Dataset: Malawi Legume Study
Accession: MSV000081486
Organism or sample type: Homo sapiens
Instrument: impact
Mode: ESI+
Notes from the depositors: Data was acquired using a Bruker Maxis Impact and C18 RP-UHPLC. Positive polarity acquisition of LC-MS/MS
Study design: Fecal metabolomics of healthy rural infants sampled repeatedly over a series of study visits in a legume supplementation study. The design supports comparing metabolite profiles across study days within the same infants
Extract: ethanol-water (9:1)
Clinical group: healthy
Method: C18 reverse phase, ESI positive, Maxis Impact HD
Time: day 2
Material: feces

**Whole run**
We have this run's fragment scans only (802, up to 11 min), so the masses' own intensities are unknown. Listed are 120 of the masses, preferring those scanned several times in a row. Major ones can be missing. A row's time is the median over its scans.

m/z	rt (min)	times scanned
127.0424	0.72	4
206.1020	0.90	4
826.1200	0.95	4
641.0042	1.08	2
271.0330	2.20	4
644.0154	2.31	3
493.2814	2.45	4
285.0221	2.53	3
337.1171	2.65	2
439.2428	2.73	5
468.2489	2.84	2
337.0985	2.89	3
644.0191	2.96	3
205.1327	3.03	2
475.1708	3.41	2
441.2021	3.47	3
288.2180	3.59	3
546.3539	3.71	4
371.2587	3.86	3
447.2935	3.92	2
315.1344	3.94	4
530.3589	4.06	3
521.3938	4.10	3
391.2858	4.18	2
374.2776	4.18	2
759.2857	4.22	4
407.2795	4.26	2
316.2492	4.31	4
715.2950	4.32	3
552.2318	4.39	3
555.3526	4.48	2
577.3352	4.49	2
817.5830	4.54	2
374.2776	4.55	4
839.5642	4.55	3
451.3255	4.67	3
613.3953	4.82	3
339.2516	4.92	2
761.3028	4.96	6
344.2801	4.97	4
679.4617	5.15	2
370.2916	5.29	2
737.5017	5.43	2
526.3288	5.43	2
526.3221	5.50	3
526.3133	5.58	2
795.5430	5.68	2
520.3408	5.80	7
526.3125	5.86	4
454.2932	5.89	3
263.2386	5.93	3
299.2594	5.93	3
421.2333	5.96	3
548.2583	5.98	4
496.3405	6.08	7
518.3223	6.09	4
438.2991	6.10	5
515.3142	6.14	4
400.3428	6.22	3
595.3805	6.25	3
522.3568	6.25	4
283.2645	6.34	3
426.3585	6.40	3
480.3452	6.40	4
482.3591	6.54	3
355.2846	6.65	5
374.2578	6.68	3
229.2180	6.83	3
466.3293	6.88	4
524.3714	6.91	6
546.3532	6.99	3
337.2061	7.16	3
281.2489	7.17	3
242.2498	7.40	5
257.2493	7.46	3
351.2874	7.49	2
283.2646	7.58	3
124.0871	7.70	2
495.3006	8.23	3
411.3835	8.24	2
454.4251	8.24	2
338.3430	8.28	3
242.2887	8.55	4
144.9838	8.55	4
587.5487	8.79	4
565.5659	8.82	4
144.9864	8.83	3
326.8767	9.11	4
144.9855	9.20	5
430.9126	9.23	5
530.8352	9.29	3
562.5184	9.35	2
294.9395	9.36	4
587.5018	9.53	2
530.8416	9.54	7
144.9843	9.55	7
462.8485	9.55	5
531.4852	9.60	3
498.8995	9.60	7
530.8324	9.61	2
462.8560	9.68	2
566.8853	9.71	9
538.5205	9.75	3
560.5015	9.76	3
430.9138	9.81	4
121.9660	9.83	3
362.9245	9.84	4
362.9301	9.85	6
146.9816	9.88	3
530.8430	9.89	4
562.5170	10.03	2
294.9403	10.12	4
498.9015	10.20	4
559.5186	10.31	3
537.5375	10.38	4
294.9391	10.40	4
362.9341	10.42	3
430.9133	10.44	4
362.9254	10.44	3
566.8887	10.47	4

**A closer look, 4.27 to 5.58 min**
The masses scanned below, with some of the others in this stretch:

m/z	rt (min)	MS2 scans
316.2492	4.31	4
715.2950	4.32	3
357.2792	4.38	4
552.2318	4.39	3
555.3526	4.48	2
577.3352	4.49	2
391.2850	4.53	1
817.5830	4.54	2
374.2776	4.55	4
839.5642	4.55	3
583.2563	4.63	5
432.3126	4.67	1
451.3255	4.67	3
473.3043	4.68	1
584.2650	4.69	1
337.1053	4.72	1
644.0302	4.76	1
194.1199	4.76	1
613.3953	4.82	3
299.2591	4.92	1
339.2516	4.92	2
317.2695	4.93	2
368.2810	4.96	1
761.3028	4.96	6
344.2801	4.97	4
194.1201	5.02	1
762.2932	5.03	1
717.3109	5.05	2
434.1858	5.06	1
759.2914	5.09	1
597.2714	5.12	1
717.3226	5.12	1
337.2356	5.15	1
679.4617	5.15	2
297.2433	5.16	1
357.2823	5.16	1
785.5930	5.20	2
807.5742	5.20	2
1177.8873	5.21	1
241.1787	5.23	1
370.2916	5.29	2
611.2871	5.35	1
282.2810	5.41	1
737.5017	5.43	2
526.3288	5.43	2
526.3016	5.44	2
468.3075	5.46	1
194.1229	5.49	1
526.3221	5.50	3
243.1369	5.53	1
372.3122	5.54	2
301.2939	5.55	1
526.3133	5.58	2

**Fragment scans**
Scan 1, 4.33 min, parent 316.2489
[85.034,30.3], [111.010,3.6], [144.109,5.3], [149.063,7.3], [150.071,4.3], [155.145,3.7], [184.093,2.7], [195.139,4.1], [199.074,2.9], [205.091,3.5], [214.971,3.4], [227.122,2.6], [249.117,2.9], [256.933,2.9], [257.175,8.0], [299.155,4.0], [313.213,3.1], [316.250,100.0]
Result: Mass differences fit C3H9N to 257.175. Tentative composition C17H34NO4+.

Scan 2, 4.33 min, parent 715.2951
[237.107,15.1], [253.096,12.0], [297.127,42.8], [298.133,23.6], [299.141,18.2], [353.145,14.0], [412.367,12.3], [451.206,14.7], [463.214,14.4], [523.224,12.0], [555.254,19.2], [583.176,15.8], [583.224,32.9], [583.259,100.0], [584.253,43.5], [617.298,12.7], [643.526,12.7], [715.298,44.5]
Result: C38H43N4O10+; most likely C38H42N4O10 as [M+H]+. No structure assigned. This scan alone may not settle the call. Estimated probability 0.79.

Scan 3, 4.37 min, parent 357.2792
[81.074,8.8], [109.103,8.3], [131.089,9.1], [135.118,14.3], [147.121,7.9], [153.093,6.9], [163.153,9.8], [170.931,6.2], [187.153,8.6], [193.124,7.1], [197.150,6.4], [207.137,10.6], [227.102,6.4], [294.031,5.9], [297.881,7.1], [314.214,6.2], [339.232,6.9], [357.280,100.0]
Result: Tentative composition C24H37O2+.

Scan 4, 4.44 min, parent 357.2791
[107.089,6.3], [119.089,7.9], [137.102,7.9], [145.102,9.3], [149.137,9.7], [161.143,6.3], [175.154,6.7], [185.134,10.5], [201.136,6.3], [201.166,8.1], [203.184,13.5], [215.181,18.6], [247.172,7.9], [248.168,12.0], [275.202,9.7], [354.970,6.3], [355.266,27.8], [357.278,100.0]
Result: Tentative composition C24H37O2+.

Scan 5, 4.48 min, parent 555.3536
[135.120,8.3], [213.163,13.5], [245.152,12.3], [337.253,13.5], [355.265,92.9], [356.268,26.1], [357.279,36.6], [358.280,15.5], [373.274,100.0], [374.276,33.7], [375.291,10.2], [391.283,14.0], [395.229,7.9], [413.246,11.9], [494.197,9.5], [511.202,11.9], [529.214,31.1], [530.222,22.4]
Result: Mass differences fit C6H12O6 to 375.291. C30H51O9+; most likely C30H50O9 as [M+H]+. No structure assigned. Much of the strong signal is not assigned to this ion.

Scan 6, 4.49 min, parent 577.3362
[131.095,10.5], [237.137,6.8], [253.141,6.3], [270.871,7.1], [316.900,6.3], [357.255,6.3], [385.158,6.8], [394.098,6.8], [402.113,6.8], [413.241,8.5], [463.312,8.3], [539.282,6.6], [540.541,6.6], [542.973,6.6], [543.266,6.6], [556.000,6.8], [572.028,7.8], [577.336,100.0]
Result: Comes out with scan 5, and together they fit one molecule, C30H50O9, as [M+H]+ there and [M+Na]+ here. That would make the ion C30H50NaO9+.

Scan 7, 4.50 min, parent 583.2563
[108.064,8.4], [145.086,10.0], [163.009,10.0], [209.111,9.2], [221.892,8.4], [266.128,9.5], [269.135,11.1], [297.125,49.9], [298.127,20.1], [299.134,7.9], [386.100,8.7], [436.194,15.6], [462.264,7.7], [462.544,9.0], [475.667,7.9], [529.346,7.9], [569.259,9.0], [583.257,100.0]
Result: Tentative composition C33H35N4O6+. Estimated probability 0.55.

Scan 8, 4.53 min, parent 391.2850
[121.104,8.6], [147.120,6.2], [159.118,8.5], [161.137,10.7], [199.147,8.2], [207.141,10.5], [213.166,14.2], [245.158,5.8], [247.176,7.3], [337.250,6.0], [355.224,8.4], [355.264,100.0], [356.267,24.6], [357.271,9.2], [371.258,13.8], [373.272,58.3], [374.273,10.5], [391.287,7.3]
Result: Mass differences fit 2 H2O to 355.264. Ion formula C24H39O4+; adduct and structure open. This scan alone may not settle the call. Estimated probability 0.98.

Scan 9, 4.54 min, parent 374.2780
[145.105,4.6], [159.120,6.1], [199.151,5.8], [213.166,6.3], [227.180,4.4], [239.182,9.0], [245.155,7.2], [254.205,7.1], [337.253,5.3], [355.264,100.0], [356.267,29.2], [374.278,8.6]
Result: Tentative formulas, best first: C22H36N3O2+ 0.30. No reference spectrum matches.

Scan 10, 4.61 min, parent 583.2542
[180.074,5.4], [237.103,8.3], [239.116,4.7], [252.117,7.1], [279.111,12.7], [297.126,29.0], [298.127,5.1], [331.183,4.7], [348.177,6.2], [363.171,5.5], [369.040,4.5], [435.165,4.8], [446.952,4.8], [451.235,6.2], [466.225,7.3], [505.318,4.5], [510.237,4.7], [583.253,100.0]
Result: Tentative composition C33H35N4O6+. Estimated probability 0.66.

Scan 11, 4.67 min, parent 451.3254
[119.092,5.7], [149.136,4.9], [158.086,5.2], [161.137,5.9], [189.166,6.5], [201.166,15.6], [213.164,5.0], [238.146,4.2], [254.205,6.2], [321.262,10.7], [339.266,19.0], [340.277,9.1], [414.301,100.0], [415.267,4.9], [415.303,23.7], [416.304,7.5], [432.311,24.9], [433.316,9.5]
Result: Tentative composition C26H44NO5+. The selected precursor is its M+1 isotope peak. Estimated probability 0.87.

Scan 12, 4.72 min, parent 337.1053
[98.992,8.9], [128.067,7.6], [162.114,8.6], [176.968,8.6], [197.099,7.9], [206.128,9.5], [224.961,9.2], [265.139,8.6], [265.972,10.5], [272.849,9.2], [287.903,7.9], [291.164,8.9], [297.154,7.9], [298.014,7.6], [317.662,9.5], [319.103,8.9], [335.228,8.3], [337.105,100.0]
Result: Tentative composition C18H18NaO5+. This ion alone may not settle the call.

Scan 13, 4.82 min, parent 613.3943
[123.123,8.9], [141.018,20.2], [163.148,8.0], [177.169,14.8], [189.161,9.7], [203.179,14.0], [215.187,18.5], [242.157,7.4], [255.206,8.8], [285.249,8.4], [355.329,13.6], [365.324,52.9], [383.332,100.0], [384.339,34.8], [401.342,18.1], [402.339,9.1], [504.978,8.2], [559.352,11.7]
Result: C33H57O10+; most likely C33H56O10 as [M+H]+. No structure assigned. This scan alone may not settle the call. Estimated probability 0.74.
Chance of each structure for C33H56O10 [M+H]+:
  cholestane-3,7,12,25-tetrol-3-glucuronide, CC(CCCC(C)(C)O)C1CCC2C3C(O)CC4CC(OC5OC(C(=O)O)C(O)C(O)C5O)CCC4(C)C3CC(O)C12C, p=0.13
  CC(CO)CCCC(C)C1CCC2C3C(O)CC4CC(OC5OC(C(=O)O)C(O)C(O)C5O)CCC4(C)C3CC(O)C12C (in silico), p=0.03
  something else, p=0.84

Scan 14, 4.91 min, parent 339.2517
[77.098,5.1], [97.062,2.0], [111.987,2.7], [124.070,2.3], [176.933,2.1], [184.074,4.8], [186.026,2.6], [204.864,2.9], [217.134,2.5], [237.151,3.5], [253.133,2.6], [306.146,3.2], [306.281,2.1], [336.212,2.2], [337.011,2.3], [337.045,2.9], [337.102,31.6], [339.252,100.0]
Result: Tentative composition C18H36NaO4+. This scan alone may not settle the call.

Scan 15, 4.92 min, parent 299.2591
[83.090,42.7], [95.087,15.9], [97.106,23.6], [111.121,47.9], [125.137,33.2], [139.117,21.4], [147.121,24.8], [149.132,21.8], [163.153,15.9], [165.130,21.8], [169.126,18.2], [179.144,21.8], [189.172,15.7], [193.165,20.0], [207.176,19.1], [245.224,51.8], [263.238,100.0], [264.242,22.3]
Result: Mass differences fit 2 H2O to 263.238. Ion formula C18H35O3+; adduct and structure open. Much of the strong signal is not assigned to this ion.

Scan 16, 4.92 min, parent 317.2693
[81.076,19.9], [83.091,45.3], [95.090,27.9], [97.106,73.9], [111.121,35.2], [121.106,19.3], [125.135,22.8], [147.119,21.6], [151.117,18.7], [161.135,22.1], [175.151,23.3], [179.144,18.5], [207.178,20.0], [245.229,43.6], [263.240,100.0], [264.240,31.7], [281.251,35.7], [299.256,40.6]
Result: Tentative composition C18H37O4+. This scan alone may not settle the call. Much of the strong signal is not assigned to this ion.

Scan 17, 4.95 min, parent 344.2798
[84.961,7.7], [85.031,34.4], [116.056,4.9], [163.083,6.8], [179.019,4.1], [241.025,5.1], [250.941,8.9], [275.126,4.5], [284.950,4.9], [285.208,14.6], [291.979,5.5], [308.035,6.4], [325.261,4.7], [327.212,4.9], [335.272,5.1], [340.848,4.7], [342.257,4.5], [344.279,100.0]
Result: Mass differences fit C3H9N to 285.208. Tentative composition C19H38NO4+.

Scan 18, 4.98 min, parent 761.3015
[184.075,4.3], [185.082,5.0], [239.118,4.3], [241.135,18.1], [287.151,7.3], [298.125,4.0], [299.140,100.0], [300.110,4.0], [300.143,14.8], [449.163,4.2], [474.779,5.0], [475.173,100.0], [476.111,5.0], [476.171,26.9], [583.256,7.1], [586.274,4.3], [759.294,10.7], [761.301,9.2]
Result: C39H45N4O12+; most likely C39H44N4O12 as [M+H]+. No structure assigned. Estimated probability 0.84.
Chance of each structure for C39H44N4O12 [M+H]+:
  Bilirubin glucuronide, C=CC1=C(C)C(=Cc2[nH]c(Cc3[nH]c(C=C4NC(=O)C(C)=C4C=C)c(C)c3CCC(=O)O)c(CCC(=O)OC3OC(C(=O)O)C(O)C(O)C3O)c2C)NC1=O, p=0.22
  mono(glucosyluronic acid)bilirubin, C=CC1=C(C)C(=Cc2[nH]c(Cc3[nH]c(C=C4NC(=O)C(C)=C4C=C)c(C)c3CCC(=O)OC3OC(C(=O)O)C(O)C(O)C3O)c(CCC(=O)O)c2C)NC1=O, p=0.13
  C=CC1=C(C)C(=Cc2[nH]c(Cc3[nH]c(C=C4NC(=O)C(C)=C4C=C)c(C)c3CCC(=O)O)c(CCC(=O)OC3C(O)OC(C(=O)O)C(O)C3O)c2C)NC1=O, p=0.12
  C=CC1=C(C)C(=Cc2[nH]c(Cc3[nH]c(C=C4NC(=O)C(C)=C4C=C)c(C)c3CCC(=O)OC3C(O)C(O)OC(C(=O)O)C3O)c(CCC(=O)O)c2C)NC1=O, p=0.04
  C=CC1=C(C)C(=Cc2[nH]c(Cc3[nH]c(C=C4NC(=O)C(C)=C4C=C)c(C)c3CCC(=O)O)c(CCC(=O)OC3C(O)C(O)OC(C(=O)O)C3O)c2C)NC1=O, p=0.03
  something else, p=0.46

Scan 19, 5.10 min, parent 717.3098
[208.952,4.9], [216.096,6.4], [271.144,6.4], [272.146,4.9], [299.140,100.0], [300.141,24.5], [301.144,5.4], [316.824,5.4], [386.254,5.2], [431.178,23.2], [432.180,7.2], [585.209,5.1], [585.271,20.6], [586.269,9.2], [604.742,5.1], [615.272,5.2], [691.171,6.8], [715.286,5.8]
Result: Mass differences fit C5H8O4 to 585.271. Tentative composition C38H45N4O10+. This scan alone may not settle the call. Estimated probability 0.69.
Chance of each structure for C38H44N4O10 [M+H]+:
  C=CC1=C(C)C(=Cc2[nH]c(Cc3[nH]c(C=C4NC(=O)C(C)=C4C=C)c(C)c3CCC(=O)O)c(CCC(=O)OC3OCC(O)C(O)C3O)c2C)NC1=O, p=0.25
  something else, p=0.75

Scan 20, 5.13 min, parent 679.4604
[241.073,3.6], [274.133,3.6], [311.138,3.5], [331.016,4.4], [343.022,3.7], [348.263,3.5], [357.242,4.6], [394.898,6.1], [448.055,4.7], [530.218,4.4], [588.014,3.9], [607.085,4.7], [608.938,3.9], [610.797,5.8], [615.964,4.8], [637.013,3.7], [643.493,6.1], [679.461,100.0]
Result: Tentative composition C33H68NaO12+. This ion alone may not settle the call.

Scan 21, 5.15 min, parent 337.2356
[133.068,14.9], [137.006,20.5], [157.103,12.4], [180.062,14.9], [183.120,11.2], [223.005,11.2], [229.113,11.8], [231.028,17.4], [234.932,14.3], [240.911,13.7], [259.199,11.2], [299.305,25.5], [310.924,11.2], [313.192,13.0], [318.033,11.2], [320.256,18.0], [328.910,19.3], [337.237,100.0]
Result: Tentative composition C20H33O4+. This scan alone may not settle the call.

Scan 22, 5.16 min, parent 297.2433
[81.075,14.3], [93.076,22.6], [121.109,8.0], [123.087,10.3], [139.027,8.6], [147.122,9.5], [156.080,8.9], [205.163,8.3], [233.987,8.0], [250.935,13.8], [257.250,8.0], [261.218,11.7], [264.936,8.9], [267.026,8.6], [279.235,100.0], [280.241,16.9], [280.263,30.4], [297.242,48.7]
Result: Ion formula C18H33O3+; adduct and structure open.

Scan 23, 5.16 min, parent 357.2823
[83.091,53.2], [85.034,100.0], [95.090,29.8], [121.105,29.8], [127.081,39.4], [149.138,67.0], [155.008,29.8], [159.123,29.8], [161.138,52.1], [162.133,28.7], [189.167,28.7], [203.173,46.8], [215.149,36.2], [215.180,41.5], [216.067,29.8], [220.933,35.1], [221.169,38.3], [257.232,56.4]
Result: Tentative composition C24H37O2+. This scan alone may not settle the call. Much of the strong signal is not assigned to this ion.

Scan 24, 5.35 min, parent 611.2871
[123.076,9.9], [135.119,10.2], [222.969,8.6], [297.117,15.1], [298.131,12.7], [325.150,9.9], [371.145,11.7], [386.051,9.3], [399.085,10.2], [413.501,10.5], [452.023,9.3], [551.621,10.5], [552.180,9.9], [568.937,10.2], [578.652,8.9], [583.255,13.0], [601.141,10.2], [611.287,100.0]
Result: Mass differences fit C2H4 to 583.255. Tentative composition C35H39N4O6+. This scan alone may not settle the call.

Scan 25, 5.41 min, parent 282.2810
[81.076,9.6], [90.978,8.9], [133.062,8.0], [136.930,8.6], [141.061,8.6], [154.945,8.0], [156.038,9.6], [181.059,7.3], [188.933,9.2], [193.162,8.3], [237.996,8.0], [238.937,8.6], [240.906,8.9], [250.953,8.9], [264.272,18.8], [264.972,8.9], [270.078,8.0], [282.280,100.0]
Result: Ion formula C18H36NO+; adduct and structure open. This scan alone may not settle the call.

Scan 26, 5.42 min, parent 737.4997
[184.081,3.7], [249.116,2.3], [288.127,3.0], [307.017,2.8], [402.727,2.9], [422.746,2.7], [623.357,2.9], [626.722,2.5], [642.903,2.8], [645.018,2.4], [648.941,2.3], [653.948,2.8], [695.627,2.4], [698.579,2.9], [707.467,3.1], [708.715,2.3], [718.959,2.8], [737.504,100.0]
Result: Ion formula C36H74NaO13+; adduct and structure open. This ion alone may not settle the call.

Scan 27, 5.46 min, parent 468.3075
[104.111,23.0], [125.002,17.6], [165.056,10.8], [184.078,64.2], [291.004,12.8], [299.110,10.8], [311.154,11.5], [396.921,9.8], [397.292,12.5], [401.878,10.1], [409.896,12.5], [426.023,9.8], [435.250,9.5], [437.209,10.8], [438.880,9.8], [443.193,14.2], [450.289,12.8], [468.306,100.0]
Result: Tentative composition C22H47NO7P+. Much of the strong signal is not assigned to this ion.

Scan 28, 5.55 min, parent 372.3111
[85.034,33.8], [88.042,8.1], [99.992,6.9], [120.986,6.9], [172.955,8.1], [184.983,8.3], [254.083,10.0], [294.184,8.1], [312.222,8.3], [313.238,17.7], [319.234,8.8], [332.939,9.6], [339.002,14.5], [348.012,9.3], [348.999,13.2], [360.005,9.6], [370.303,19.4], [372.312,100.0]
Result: Mass differences fit C3H9N to 313.238. Ion formula C21H42NO4+; adduct and structure open. This scan alone may not settle the call.

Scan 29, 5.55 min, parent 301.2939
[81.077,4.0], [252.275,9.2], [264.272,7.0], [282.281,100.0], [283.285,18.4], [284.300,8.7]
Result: Tentative composition C18H38NO2+. The selected precursor is its M+1 isotope peak. Estimated probability 0.62.

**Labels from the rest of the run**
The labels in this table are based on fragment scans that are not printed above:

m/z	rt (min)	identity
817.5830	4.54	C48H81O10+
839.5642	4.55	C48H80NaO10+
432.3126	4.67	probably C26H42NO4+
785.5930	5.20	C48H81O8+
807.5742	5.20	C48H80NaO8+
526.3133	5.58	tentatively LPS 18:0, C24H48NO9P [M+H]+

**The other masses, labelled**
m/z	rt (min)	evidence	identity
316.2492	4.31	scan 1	tentatively C17H34NO4+
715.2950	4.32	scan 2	probably C38H42N4O10 [M+H]+
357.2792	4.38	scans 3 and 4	tentatively C24H37O2+
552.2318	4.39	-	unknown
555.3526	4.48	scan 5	probably C30H50O9 [M+H]+ (the spectrum may be mixed)
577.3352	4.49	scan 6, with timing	probably [M+Na]+ of the molecule that gives 555.3526 (C30H50O9)
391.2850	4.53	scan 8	probably C24H39O4+
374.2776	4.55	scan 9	unknown
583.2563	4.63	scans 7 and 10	tentatively C33H35N4O6+
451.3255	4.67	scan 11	perhaps an isotope peak of C26H44NO5+
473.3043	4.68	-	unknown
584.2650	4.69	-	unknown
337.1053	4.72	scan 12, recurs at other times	tentatively C18H18NaO5+ (perhaps background, or a peak's tail)
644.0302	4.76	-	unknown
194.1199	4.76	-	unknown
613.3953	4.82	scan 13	probably C33H56O10 [M+H]+
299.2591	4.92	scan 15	probably C18H35O3+ (the spectrum may be mixed)
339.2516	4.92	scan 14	tentatively C18H36NaO4+
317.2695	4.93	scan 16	tentatively C18H37O4+ (the spectrum may be mixed)
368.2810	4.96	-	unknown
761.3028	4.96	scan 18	probably C39H44N4O12 [M+H]+
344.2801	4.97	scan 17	tentatively C19H38NO4+
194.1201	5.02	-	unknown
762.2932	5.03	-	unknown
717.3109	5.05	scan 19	tentatively C38H45N4O10+
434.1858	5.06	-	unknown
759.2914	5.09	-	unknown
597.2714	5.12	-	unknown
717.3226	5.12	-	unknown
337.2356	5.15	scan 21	tentatively C20H33O4+
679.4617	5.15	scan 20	tentatively C33H68NaO12+
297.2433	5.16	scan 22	probably C18H33O3+
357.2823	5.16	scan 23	tentatively C24H37O2+ (the spectrum may be mixed)
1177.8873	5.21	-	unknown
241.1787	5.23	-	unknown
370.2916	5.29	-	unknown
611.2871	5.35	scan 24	tentatively C35H39N4O6+
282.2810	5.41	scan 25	probably C18H36NO+
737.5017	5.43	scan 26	probably C36H74NaO13+
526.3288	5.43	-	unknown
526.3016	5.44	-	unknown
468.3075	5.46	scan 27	tentatively C22H47NO7P+ (the spectrum may be mixed)
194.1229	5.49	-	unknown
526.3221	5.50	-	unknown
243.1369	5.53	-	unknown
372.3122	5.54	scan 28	probably C21H42NO4+
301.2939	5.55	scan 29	perhaps an isotope peak of C18H38NO2+

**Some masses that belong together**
- At 4.48 min, 2 masses probably come from one molecule, C30H50O9: 555.3526 [M+H]+ and 577.3352 [M+Na]+.